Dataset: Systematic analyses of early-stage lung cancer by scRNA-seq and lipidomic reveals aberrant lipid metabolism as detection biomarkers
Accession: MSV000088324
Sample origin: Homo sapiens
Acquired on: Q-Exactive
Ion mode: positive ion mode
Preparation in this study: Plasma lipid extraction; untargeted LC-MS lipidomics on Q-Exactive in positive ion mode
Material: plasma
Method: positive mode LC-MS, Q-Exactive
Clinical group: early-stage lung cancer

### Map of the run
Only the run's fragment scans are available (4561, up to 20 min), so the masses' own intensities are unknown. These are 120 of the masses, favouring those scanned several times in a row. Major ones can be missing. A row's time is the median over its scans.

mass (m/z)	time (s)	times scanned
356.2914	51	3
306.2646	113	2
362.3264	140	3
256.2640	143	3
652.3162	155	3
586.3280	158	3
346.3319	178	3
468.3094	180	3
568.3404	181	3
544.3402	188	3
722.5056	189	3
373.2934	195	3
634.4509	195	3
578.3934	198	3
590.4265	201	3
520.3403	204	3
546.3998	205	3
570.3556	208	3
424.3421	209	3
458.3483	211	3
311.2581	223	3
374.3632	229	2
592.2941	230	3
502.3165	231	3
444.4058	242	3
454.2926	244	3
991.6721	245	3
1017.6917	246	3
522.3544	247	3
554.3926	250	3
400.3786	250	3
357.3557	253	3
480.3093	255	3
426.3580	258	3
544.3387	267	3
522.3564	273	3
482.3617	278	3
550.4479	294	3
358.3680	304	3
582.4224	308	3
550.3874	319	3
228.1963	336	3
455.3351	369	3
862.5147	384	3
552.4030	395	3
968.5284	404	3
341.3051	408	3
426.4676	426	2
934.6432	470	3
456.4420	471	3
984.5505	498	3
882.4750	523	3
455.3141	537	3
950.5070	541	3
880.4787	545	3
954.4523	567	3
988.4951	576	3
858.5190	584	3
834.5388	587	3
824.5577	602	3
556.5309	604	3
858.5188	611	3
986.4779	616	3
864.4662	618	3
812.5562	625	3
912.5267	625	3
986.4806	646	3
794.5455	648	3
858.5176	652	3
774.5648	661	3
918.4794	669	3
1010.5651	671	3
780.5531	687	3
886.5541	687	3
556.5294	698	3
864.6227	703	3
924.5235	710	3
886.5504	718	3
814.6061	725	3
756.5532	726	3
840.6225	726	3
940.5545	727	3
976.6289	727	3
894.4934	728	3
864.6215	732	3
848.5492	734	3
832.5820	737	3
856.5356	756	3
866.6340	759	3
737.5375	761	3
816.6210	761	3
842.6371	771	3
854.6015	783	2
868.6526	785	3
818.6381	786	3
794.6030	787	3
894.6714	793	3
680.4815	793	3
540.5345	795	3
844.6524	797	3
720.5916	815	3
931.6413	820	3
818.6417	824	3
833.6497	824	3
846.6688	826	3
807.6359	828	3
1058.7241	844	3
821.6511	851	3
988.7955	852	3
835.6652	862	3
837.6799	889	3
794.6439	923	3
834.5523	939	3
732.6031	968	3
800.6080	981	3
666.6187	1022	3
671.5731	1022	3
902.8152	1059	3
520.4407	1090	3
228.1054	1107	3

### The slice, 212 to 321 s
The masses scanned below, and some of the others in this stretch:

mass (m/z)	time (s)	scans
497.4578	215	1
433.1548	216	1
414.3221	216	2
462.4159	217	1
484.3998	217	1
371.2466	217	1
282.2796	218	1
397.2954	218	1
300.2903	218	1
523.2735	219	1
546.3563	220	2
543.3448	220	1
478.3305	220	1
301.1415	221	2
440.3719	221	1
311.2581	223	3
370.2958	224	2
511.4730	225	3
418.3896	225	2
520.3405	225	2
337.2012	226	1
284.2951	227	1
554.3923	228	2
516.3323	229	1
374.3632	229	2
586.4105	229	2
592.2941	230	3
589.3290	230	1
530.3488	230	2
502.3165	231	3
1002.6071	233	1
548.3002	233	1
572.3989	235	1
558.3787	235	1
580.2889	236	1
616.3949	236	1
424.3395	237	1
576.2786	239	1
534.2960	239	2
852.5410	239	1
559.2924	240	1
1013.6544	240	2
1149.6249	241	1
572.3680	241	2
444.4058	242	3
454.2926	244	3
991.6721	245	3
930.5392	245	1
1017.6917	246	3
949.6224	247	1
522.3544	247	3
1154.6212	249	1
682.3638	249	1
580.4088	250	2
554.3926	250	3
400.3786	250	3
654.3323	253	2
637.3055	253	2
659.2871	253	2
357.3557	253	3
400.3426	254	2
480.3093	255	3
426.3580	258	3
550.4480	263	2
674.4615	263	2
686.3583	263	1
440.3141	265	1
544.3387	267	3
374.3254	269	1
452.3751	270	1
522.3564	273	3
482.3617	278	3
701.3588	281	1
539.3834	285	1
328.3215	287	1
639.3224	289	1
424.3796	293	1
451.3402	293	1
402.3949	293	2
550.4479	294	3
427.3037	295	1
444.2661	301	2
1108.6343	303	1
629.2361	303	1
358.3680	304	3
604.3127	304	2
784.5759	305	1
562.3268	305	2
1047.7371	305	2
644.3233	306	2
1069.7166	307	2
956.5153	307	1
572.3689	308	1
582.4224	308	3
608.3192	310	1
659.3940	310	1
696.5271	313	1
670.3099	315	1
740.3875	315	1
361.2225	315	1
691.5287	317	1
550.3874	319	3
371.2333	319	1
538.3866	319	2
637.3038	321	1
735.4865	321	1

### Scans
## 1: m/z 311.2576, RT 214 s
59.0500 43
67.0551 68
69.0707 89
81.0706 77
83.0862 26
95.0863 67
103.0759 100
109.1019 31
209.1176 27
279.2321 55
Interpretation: The ion is C19H35O3+.
Fragment ions:
- m/z 59.0500 C3H7O+
- m/z 67.0551 C5H7+
- m/z 69.0707 C5H9+
- m/z 81.0706 C6H9+
- m/z 83.0862 C6H11+
- m/z 95.0863 C7H11+
- m/z 103.0759 C5H11O2+
- m/z 109.1019 C8H13+
- m/z 279.2321 C18H31O2+ (loss of CH4O)

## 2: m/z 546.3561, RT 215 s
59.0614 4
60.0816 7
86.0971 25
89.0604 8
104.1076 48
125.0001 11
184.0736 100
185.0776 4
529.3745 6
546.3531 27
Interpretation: Fragments are those of a lysophosphatidylcholine. Mass fits LPC 20:3, C28H52NO7P, as [M+H]+.
Fragment ions:
- m/z 60.0816 C3H10N+
- m/z 86.0971 C5H12N+
- m/z 104.1076 C5H14NO+
- m/z 125.0001 C2H6O4P+
- m/z 184.0736 C5H15NO4P+
- m/z 546.3531 C28H53NO7P+ precursor

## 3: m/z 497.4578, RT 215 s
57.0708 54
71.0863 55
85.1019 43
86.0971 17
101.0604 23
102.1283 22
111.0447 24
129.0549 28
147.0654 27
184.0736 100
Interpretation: Low-mass fragments fit 102.1283 C6H16N+, 86.0971 C5H12N+, 85.1019 C6H13+, 71.0863 C5H11+, 57.0708 C4H9+.

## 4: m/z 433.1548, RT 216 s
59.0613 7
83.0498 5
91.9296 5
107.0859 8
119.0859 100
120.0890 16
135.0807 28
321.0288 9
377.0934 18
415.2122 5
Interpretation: Ranked ion formulas (unconfirmed): C20H25N4O5S+ 0.17; C28H21N2O3+ 0.11. Mass differences fit C4H8 to 377.0934. Low-mass fragments fit 59.0613 C2H7N2+.

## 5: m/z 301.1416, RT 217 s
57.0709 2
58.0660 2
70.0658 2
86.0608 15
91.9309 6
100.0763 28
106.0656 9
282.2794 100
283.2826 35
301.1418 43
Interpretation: Tentative composition C18H21O4+. Possibly formed in the source. Some main peaks are unassigned, so the spectrum may be mixed.

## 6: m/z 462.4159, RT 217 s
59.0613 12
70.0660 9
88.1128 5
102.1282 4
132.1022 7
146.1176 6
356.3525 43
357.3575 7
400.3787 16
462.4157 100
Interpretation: Tentative composition C26H56NO5+.
Fragment ions:
- m/z 70.0660 C4H8N+
- m/z 88.1128 C5H14N+
- m/z 102.1282 C6H16N+
- m/z 132.1022 C6H14NO2+
- m/z 146.1176 C7H16NO2+
- m/z 356.3525 C22H46NO2+ (loss of C4H10O3)
- m/z 400.3787 C24H50NO3+ (loss of C2H6O2)
- m/z 462.4157 C26H56NO5+ precursor
Ranked candidates for C26H55NO5 [M+H]+:
- 0.22 CCCCCCCCCCCCCCCCN(CCOCCO)CCOCCOCCO (in silico)
- 0.78 something else

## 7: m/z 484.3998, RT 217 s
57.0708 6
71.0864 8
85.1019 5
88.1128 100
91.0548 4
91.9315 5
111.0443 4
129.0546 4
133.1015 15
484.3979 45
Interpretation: Ranked ion formulas (unconfirmed): C28H54NO5+ 0.75. The first would be C28H53NO5 as [M+H]+. If C28H54NO5+: peaks explained: 133.1015 C10H13+, 129.0546 C6H9O3+, 88.1128 C5H14N+, 85.1019 C6H13+, 71.0864 C5H11+, 57.0708 C4H9+.

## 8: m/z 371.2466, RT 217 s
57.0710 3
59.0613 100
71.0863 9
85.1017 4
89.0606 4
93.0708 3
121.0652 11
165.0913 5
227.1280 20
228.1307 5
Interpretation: Low-mass fragments fit 71.0863 C5H11+, 59.0613 C2H7N2+.

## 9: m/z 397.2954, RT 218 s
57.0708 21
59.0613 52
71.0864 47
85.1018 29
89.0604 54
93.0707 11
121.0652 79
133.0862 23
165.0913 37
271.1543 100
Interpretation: C23H41O5+; most likely C23H40O5 as [M+H]+. No structure assigned. Class: Phenol ethers.
Fragment ions:
- m/z 57.0708 C4H9+
- m/z 71.0864 C5H11+
- m/z 85.1018 C6H13+
- m/z 93.0707 C7H9+
- m/z 121.0652 C8H9O+
- m/z 165.0913 C10H13O2+
- m/z 271.1543 C14H23O5+ (loss of C9H18)
Ranked candidates for C23H40O5 [M+H]+:
- 0.08 CCCCCCC(C)(C)c1ccc(OCCOCCOCCOCCO)cc1
- 0.07 nonoxynol 4, CCCCCCCCCc1ccc(OCCOCCOCCOCCO)cc1
- 0.85 something else

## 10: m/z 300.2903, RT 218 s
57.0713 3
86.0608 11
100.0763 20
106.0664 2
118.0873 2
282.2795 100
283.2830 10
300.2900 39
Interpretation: A weak lead: SPB 18:1;O2, C18H37NO2, [M+H]+.
Fragment ions:
- m/z 86.0608 C4H8NO+
- m/z 100.0763 C5H10NO+
- m/z 282.2795 C18H36NO+ (loss of H2O)
- m/z 300.2900 C18H38NO2+ precursor

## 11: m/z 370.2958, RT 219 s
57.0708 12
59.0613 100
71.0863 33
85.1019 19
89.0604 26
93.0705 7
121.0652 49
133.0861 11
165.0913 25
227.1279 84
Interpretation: C21H40NO4+; most likely C21H36O4 as [M+NH4]+. No structure assigned.
Fragment ions:
- m/z 57.0708 C4H9+
- m/z 71.0863 C5H11+
- m/z 85.1019 C6H13+
- m/z 93.0705 C7H9+
- m/z 121.0652 C8H9O+
- m/z 165.0913 C10H13O2+
- m/z 227.1279 C12H19O4+ (loss of C9H21N)
Ranked candidates for C21H36O4 [M+NH4]+:
- 0.23 CCCCCCC(C)(C)c1ccc(OCCOCCOCCO)cc1
- 0.04 CCCCCC(C)(CC)c1ccc(OCCOCCOCCO)cc1
- 0.73 something else

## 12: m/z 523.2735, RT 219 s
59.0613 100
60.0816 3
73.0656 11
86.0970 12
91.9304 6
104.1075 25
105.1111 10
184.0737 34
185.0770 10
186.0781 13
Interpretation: Low-mass fragments fit 104.1075 C5H14NO+, 86.0970 C5H12N+, 59.0613 C2H7N2+. Commonly read as 104.1075 (choline), though other structures fit.

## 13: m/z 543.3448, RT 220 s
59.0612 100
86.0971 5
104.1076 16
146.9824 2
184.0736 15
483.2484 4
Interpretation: The ion is C31H47N2O6+. Another ion of the same compound would help confirm this.
Fragment ions:
- m/z 59.0612 C2H7N2+
- m/z 86.0971 C5H12N+
- m/z 104.1076 C5H14NO+

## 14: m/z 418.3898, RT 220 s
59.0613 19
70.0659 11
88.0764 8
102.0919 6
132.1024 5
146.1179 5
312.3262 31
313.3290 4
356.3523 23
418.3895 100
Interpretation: Likely CCCCCCCCCCCCCCCCN(CCOCCO)CCOCCO or a close isomer (C24H51NO4, [M+H]+). Class: Organonitrogen compounds.
Fragment ions:
- m/z 70.0659 C4H8N+
- m/z 88.0764 C4H10NO+
- m/z 102.0919 C5H12NO+
- m/z 132.1024 C6H14NO2+
- m/z 146.1179 C7H16NO2+
- m/z 312.3262 C20H42NO+ (loss of C4H10O3)
- m/z 356.3523 C22H46NO2+ (loss of C2H6O2)
- m/z 418.3895 C24H52NO4+ precursor

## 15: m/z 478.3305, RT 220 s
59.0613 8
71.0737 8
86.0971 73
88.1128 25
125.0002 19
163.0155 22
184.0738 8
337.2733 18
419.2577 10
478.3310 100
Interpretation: Likely the lipid LPC 16:0 (C24H50NO7P, [M+H-H2O]+).
Fragment ions:
- m/z 86.0971 C5H12N+
- m/z 88.1128 C5H14N+
- m/z 125.0002 C2H6O4P+
- m/z 163.0155 C5H8O4P+
- m/z 184.0738 C5H15NO4P+
- m/z 337.2733 C21H37O3+
- m/z 419.2577 C21H40O6P+ (loss of C3H9N)
- m/z 478.3310 C24H49NO6P+ precursor

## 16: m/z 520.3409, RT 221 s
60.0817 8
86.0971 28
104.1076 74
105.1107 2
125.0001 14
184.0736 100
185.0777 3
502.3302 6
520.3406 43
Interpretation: Level 3: LPC 18:2 | C26H50NO7P | [M+H]+. Double-bond position and branching are not determined.
Fragment ions:
- m/z 60.0817 C3H10N+
- m/z 86.0971 C5H12N+
- m/z 104.1076 C5H14NO+
- m/z 125.0001 C2H6O4P+
- m/z 184.0736 C5H15NO4P+
- m/z 502.3302 C26H49NO6P+ (loss of H2O)
- m/z 520.3406 C26H51NO7P+ precursor

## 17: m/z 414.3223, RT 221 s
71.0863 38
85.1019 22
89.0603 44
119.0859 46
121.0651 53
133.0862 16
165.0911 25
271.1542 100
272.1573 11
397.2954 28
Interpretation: Appears at about the same time as scan 9, and the two masses fit one molecule, C23H40O5, as [M+H]+ there and [M+NH4]+ here. That would make the ion C23H44NO5+.
Fragment ions:
- m/z 71.0863 C5H11+
- m/z 85.1019 C6H13+
- m/z 119.0859 C9H11+
- m/z 121.0651 C8H9O+
- m/z 165.0911 C10H13O2+
- m/z 271.1542 C14H23O5+ (loss of C9H21N)
- m/z 397.2954 C23H41O5+ (loss of NH3)

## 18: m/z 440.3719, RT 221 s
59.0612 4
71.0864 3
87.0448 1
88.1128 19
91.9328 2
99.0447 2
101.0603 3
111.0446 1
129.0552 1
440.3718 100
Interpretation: Elutes with scan 14, and the two masses fit one molecule, C24H51NO4, as [M+H]+ there and [M+Na]+ here. Likely CCCCCCCCCCCCCCCCN(CCOCCO)CCOCCO or a close isomer (C24H51NO4, [M+Na]+). Class: Organonitrogen compounds. Another ion of the same compound would help confirm this.
Fragment ions:
- m/z 71.0864 C5H11+
- m/z 87.0448 C4H7O2+
- m/z 88.1128 C5H14N+
- m/z 99.0447 C5H7O2+
- m/z 101.0603 C5H9O2+
- m/z 111.0446 C6H7O2+
- m/z 129.0552 C6H9O3+
- m/z 440.3718 C24H51NNaO4+ precursor

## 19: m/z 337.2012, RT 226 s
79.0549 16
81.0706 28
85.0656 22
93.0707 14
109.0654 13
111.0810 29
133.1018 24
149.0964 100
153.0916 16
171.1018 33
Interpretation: C19H29O5+; most likely C19H28O5 as [M+H]+. No structure assigned.
Fragment ions:
- m/z 79.0549 C6H7+
- m/z 81.0706 C6H9+
- m/z 85.0656 C5H9O+
- m/z 93.0707 C7H9+
- m/z 109.0654 C7H9O+
- m/z 111.0810 C7H11O+
- m/z 133.1018 C10H13+
- m/z 149.0964 C10H13O+ (loss of C9H16O4)
- m/z 153.0916 C9H13O2+ (loss of C10H16O3)
- m/z 171.1018 C9H15O3+ (loss of C10H14O2)

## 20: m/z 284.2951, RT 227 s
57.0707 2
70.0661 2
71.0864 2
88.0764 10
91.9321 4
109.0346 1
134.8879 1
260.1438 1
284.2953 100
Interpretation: C18H38NO+; most likely C18H37NO as [M+H]+. No structure assigned.
Fragment ions:
- m/z 57.0707 C4H9+
- m/z 70.0661 C4H8N+
- m/z 71.0864 C5H11+
- m/z 88.0764 C4H10NO+ (loss of C14H28)
- m/z 284.2953 C18H38NO+ precursor
Ranked candidates for C18H37NO [M+H]+:
- 0.39 4-tetradecylmorpholine, CCCCCCCCCCCCCCN1CCOCC1
- 0.61 something else

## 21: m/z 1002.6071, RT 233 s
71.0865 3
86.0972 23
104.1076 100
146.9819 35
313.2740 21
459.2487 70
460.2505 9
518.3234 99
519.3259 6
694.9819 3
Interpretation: Low-mass fragments fit 104.1076 C5H14NO+, 86.0972 C5H12N+. Commonly read as 104.1076 (choline), 86.0972 (leucine or isoleucine immonium), though other structures fit.

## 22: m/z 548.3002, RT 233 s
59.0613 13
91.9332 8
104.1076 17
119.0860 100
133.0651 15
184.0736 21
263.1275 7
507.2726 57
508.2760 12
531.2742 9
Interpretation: Ranked ion formulas (unconfirmed): C23H40F2N7O6+ 0.51; C25H46N3O8S+ 0.23; C28H42N3O8+ 0.08. The first would be C23H39F2N7O6 as [M+H]+. If C23H40F2N7O6+: assigned product ions: 531.2742 C23H37F2N6O6+, 507.2726 C21H37F2N6O6+, 104.1076 C5H14NO+, 59.0613 C2H7N2+.

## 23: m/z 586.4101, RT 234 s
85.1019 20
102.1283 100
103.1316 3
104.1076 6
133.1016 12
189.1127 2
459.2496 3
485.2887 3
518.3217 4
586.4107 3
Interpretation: Ranked ion formulas (unconfirmed): C35H56NO6+ 0.40. Low-mass fragments fit 104.1076 C5H14NO+, 102.1283 C6H16N+, 85.1019 C6H13+.

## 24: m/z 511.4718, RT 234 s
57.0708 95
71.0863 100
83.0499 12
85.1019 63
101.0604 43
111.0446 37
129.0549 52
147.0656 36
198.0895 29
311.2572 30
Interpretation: Low-mass fragments fit 85.1019 C6H13+, 71.0863 C5H11+, 57.0708 C4H9+.

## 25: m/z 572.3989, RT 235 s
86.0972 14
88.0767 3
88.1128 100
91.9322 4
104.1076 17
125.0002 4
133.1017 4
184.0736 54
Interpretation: Low-mass fragments fit 104.1076 C5H14NO+, 88.1128 C5H14N+, 86.0972 C5H12N+. Commonly read as 104.1076 (choline), though other structures fit.

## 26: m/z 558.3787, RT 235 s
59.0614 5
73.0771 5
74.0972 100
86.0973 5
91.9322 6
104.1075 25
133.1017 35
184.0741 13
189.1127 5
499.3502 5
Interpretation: Low-mass fragments fit 133.1017 C10H13+, 104.1075 C5H14NO+, 74.0972 C4H12N+, 73.0771 C3H9N2+. Commonly read as 104.1075 (choline), though other structures fit.

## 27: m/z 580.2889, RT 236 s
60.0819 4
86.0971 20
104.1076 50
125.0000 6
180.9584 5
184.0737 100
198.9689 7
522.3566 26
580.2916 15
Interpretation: Low-mass fragments fit 104.1076 C5H14NO+, 86.0971 C5H12N+. Commonly read as 104.1076 (choline), though other structures fit.

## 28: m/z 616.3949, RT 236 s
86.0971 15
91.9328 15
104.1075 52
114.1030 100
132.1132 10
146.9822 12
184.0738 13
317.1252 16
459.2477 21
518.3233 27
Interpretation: Tentative composition C30H60NNaO8P+.

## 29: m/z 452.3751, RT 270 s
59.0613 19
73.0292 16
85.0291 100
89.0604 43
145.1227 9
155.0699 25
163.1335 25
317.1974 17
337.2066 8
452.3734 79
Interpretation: Ranked ion formulas (unconfirmed): C27H50NO4+ 0.49. Low-mass fragments fit 163.1335 C8H19O3+, 89.0604 C4H9O2+, 85.0291 C4H5O2+, 73.0292 C3H5O2+, 59.0613 C2H7N2+. Commonly read as 89.0604 (polyethylene glycol unit), though other structures fit.

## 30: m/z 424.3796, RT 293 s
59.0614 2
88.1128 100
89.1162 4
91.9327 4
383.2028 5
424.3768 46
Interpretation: Ranked ion formulas (unconfirmed): C26H50NO3+ 0.46. Low-mass fragments fit 88.1128 C5H14N+.

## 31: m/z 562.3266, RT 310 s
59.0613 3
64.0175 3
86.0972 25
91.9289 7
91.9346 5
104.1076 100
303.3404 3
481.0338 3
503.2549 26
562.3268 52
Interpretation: A weak lead: LPC 18:0, C26H54NO7P, [M+K]+.
Fragment ions:
- m/z 86.0972 C5H12N+
- m/z 104.1076 C5H14NO+
- m/z 503.2549 C23H45KO7P+ (loss of C3H9N)
- m/z 562.3268 C26H54KNO7P+ precursor

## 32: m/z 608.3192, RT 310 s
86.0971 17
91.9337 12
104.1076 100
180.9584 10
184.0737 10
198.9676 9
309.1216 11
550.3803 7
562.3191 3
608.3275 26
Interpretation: Tentative composition C28H51NO11P+.
Fragment ions:
- m/z 86.0971 C5H12N+
- m/z 104.1076 C5H14NO+
- m/z 184.0737 C5H15NO4P+
- m/z 608.3275 C28H51NO11P+ precursor
Ranked candidates for C28H50NO11P [M+H]+:
- 0.25 2-(prostaglandin G2)-glycero-3-phosphocholine, CCCCCC(C=CC1C2CC(OO2)C1CC=CCCCC(=O)OC(CO)COP(=O)([O-])OCC[N+](C)(C)C)OO
- 0.06 CCCCCC(O)C=CC1C(O)CC(O)C1CC=CCC(=O)OC(COC(C)=O)COP(=O)([O-])OCC[N+](C)(C)C
- 0.05 CCCCCC(O)C=CC1C(O)CC(O)C1CC=CCC(=O)OCC(COP(=O)([O-])OCC[N+](C)(C)C)OC(C)=O
- 0.64 something else

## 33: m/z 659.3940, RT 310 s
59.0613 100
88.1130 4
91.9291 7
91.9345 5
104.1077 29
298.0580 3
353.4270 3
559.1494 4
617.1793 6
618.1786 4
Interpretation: Low-mass fragments fit 104.1077 C5H14NO+, 59.0613 C2H7N2+. Commonly read as 104.1077 (choline), though other structures fit.

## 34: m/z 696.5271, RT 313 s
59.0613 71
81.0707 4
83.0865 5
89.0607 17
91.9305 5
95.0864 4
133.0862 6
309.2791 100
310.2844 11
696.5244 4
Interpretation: Tentatively CCCCCCCCC=CCCCCCCCC(=O)OCCOCCOCCOCCOCCOCCOCCOCCOCCO or a related isomer (C36H70O11, [M+NH4]+). Class: Fatty Acyls.
Fragment ions:
- m/z 81.0707 C6H9+
- m/z 83.0865 C6H11+
- m/z 89.0607 C4H9O2+
- m/z 133.0862 C6H13O3+
- m/z 309.2791 C20H37O2+
- m/z 696.5244 C36H74NO11+ precursor

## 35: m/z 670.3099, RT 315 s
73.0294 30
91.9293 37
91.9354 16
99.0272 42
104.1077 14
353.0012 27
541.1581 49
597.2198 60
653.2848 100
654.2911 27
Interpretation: Mass differences fit NH3 to 653.2848. Low-mass fragments fit 104.1077 C5H14NO+, 73.0294 C3H5O2+.

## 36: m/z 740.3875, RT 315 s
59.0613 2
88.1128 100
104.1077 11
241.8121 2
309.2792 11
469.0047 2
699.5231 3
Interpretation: Low-mass fragments fit 104.1077 C5H14NO+, 88.1128 C5H14N+.

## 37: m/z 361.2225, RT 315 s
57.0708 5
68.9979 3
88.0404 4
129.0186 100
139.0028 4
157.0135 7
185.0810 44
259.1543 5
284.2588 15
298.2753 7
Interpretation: Likely Tributyl citrate, CCCCOC(=O)CC(O)(CC(=O)OCCCC)C(=O)OCCCC or a close isomer (C18H32O7, [M+H]+). Class: Carboxylic acids and derivatives.
Fragment ions:
- m/z 57.0708 C4H9+
- m/z 129.0186 C5H5O4+
- m/z 157.0135 C6H5O5+
- m/z 185.0810 C9H13O4+ (loss of C9H20O3)
- m/z 259.1543 C13H23O5+ (loss of C5H10O2)
Ranked candidates for C18H32O7 [M+H]+:
- 0.45 Tributyl citrate, CCCCOC(=O)CC(O)(CC(=O)OCCCC)C(=O)OCCCC
- 0.05 tris(2-methylpropyl) 2-hydroxypropane-1,2,3-tricarboxylate, CC(C)COC(=O)CC(O)(CC(=O)OCC(C)C)C(=O)OCC(C)C
- 0.50 something else

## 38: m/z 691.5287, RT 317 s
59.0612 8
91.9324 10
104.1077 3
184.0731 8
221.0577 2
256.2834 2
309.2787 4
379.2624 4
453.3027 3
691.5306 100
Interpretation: Low-mass fragments fit 104.1077 C5H14NO+, 59.0612 C2H7N2+. Commonly read as 104.1077 (choline), though other structures fit.

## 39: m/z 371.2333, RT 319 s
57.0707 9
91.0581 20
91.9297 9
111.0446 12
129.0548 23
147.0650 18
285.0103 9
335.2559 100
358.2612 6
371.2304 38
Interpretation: Likely magnesium adduct ion: MgC18H36N2O2Cl+.

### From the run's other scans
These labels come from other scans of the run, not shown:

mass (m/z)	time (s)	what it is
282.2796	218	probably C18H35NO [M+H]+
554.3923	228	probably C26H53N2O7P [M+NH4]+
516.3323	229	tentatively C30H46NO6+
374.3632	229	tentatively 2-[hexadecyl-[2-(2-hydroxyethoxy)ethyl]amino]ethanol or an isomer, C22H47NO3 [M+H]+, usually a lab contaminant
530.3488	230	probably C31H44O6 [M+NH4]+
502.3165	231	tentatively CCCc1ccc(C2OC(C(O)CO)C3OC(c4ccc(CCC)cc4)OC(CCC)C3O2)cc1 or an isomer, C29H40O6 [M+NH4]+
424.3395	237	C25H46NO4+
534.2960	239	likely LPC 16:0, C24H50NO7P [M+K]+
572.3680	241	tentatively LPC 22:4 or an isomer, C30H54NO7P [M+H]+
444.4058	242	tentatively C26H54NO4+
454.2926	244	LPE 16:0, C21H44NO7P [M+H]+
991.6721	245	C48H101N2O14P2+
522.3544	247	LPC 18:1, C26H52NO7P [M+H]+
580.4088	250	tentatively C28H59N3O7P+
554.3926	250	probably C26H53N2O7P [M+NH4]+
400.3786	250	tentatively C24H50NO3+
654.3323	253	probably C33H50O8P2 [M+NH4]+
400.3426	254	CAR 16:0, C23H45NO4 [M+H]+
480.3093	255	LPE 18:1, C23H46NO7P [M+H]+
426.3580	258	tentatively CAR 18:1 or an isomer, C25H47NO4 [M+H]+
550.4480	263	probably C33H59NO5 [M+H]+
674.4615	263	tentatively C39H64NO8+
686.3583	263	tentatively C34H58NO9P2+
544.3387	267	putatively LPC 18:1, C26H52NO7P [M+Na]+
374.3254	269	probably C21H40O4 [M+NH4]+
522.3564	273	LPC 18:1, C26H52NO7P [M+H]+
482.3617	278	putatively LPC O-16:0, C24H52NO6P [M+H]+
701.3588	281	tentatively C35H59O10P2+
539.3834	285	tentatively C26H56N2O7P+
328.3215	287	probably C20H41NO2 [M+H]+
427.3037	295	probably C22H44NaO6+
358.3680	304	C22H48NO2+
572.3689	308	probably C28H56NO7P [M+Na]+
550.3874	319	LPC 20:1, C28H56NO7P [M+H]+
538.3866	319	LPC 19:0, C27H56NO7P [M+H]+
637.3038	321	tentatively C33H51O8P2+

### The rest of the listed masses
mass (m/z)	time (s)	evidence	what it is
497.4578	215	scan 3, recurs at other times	no label (perhaps background, or a peak's tail)
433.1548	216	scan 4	no label
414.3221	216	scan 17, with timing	probably [M+NH4]+ of the molecule that gives 397.2954 (C23H40O5)
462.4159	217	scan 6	tentatively C26H56NO5+
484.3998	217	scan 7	no label
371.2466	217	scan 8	no label
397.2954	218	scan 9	probably C23H40O5 [M+H]+
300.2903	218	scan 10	tentatively SPB 18:1;O2, C18H37NO2 [M+H]+
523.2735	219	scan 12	no label
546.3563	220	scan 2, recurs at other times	LPC 20:3, C28H52NO7P [M+H]+ (perhaps background, or a peak's tail)
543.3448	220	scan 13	probably C31H47N2O6+
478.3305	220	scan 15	likely LPC 16:0, C24H50NO7P [M+H-H2O]+
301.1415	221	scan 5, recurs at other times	tentatively C18H21O4+ (the spectrum may be mixed) (perhaps background, or a peak's tail)
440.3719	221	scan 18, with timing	probably [M+Na]+ of the molecule that gives 418.3896 (likely CCCCCCCCCCCCCCCCN(CCOCCO)CCOCCO or an isomer), usually a lab contaminant
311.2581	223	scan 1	C19H35O3+
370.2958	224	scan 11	probably C21H36O4 [M+NH4]+, in a PEG-type series, so probably a contaminant
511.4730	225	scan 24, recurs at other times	no label (perhaps background, or a peak's tail)
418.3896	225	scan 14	likely CCCCCCCCCCCCCCCCN(CCOCCO)CCOCCO or an isomer, C24H51NO4 [M+H]+, usually a lab contaminant
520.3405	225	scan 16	LPC 18:2, C26H50NO7P [M+H]+
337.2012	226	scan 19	probably C19H28O5 [M+H]+
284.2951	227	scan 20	probably C18H37NO [M+H]+
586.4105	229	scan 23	no label
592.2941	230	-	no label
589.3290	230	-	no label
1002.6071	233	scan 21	no label
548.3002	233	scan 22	no label
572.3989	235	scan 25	no label
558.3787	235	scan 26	no label
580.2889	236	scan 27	no label
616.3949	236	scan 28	tentatively C30H60NNaO8P+
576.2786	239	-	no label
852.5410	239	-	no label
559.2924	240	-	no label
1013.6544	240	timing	probably [2M+Na]+ of the molecule that gives 534.2960 (likely LPC 16:0)
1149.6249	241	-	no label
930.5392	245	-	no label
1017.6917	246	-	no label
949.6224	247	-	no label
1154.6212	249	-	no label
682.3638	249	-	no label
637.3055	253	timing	probably [M+H]+ of the molecule that gives 654.3323 (C33H50O8P2)
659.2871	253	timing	probably [M+Na]+ of the molecule that gives 654.3323 (C33H50O8P2)
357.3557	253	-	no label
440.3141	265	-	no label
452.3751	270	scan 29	no label
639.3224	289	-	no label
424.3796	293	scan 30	no label
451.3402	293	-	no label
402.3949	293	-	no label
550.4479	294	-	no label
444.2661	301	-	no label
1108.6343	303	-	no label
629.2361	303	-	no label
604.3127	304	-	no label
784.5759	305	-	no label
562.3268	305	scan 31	tentatively LPC 18:0, C26H54NO7P [M+K]+
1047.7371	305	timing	probably [2M+H]+ of the molecule that gives 562.3268 (tentatively LPC 18:0)
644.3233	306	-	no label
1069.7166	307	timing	probably [2M+Na]+ of the molecule that gives 562.3268 (tentatively LPC 18:0)
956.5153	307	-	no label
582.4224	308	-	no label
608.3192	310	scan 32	tentatively C28H51NO11P+
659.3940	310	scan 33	no label
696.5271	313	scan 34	tentatively CCCCCCCCC=CCCCCCCCC(=O)OCCOCCOCCOCCOCCOCCOCCOCCOCCO or an isomer, C36H70O11 [M+NH4]+, usually a lab contaminant
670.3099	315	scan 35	no label
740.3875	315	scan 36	no label
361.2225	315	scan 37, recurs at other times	likely Tributyl citrate or an isomer, C18H32O7 [M+H]+, usually a lab contaminant (perhaps background, or a peak's tail)
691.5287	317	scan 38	no label
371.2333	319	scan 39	probably a magnesium adduct ion
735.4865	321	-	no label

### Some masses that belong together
- At 218 s, 2 masses probably come from one molecule, C23H40O5: 397.2954 [M+H]+ and 414.3221 [M+NH4]+.
- At 225 s, 2 masses probably come from one molecule, likely CCCCCCCCCCCCCCCCN(CCOCCO)CCOCCO or an isomer (C24H51NO4), usually a lab contaminant: 418.3896 [M+H]+ and 440.3719 [M+Na]+.
- At 239 s, 2 masses probably come from one molecule, likely LPC 16:0 (C24H50NO7P): 534.2960 [M+K]+ and 1013.6544 [2M+Na]+.
- At 253 s, 3 masses probably come from one molecule, C33H50O8P2: 654.3323 [M+NH4]+, 637.3055 [M+H]+ and 659.2871 [M+Na]+.
- At 305 s, 3 masses probably come from one molecule, tentatively LPC 18:0 (C26H54NO7P): 562.3268 [M+K]+, 1047.7371 [2M+H]+ and 1069.7166 [2M+Na]+.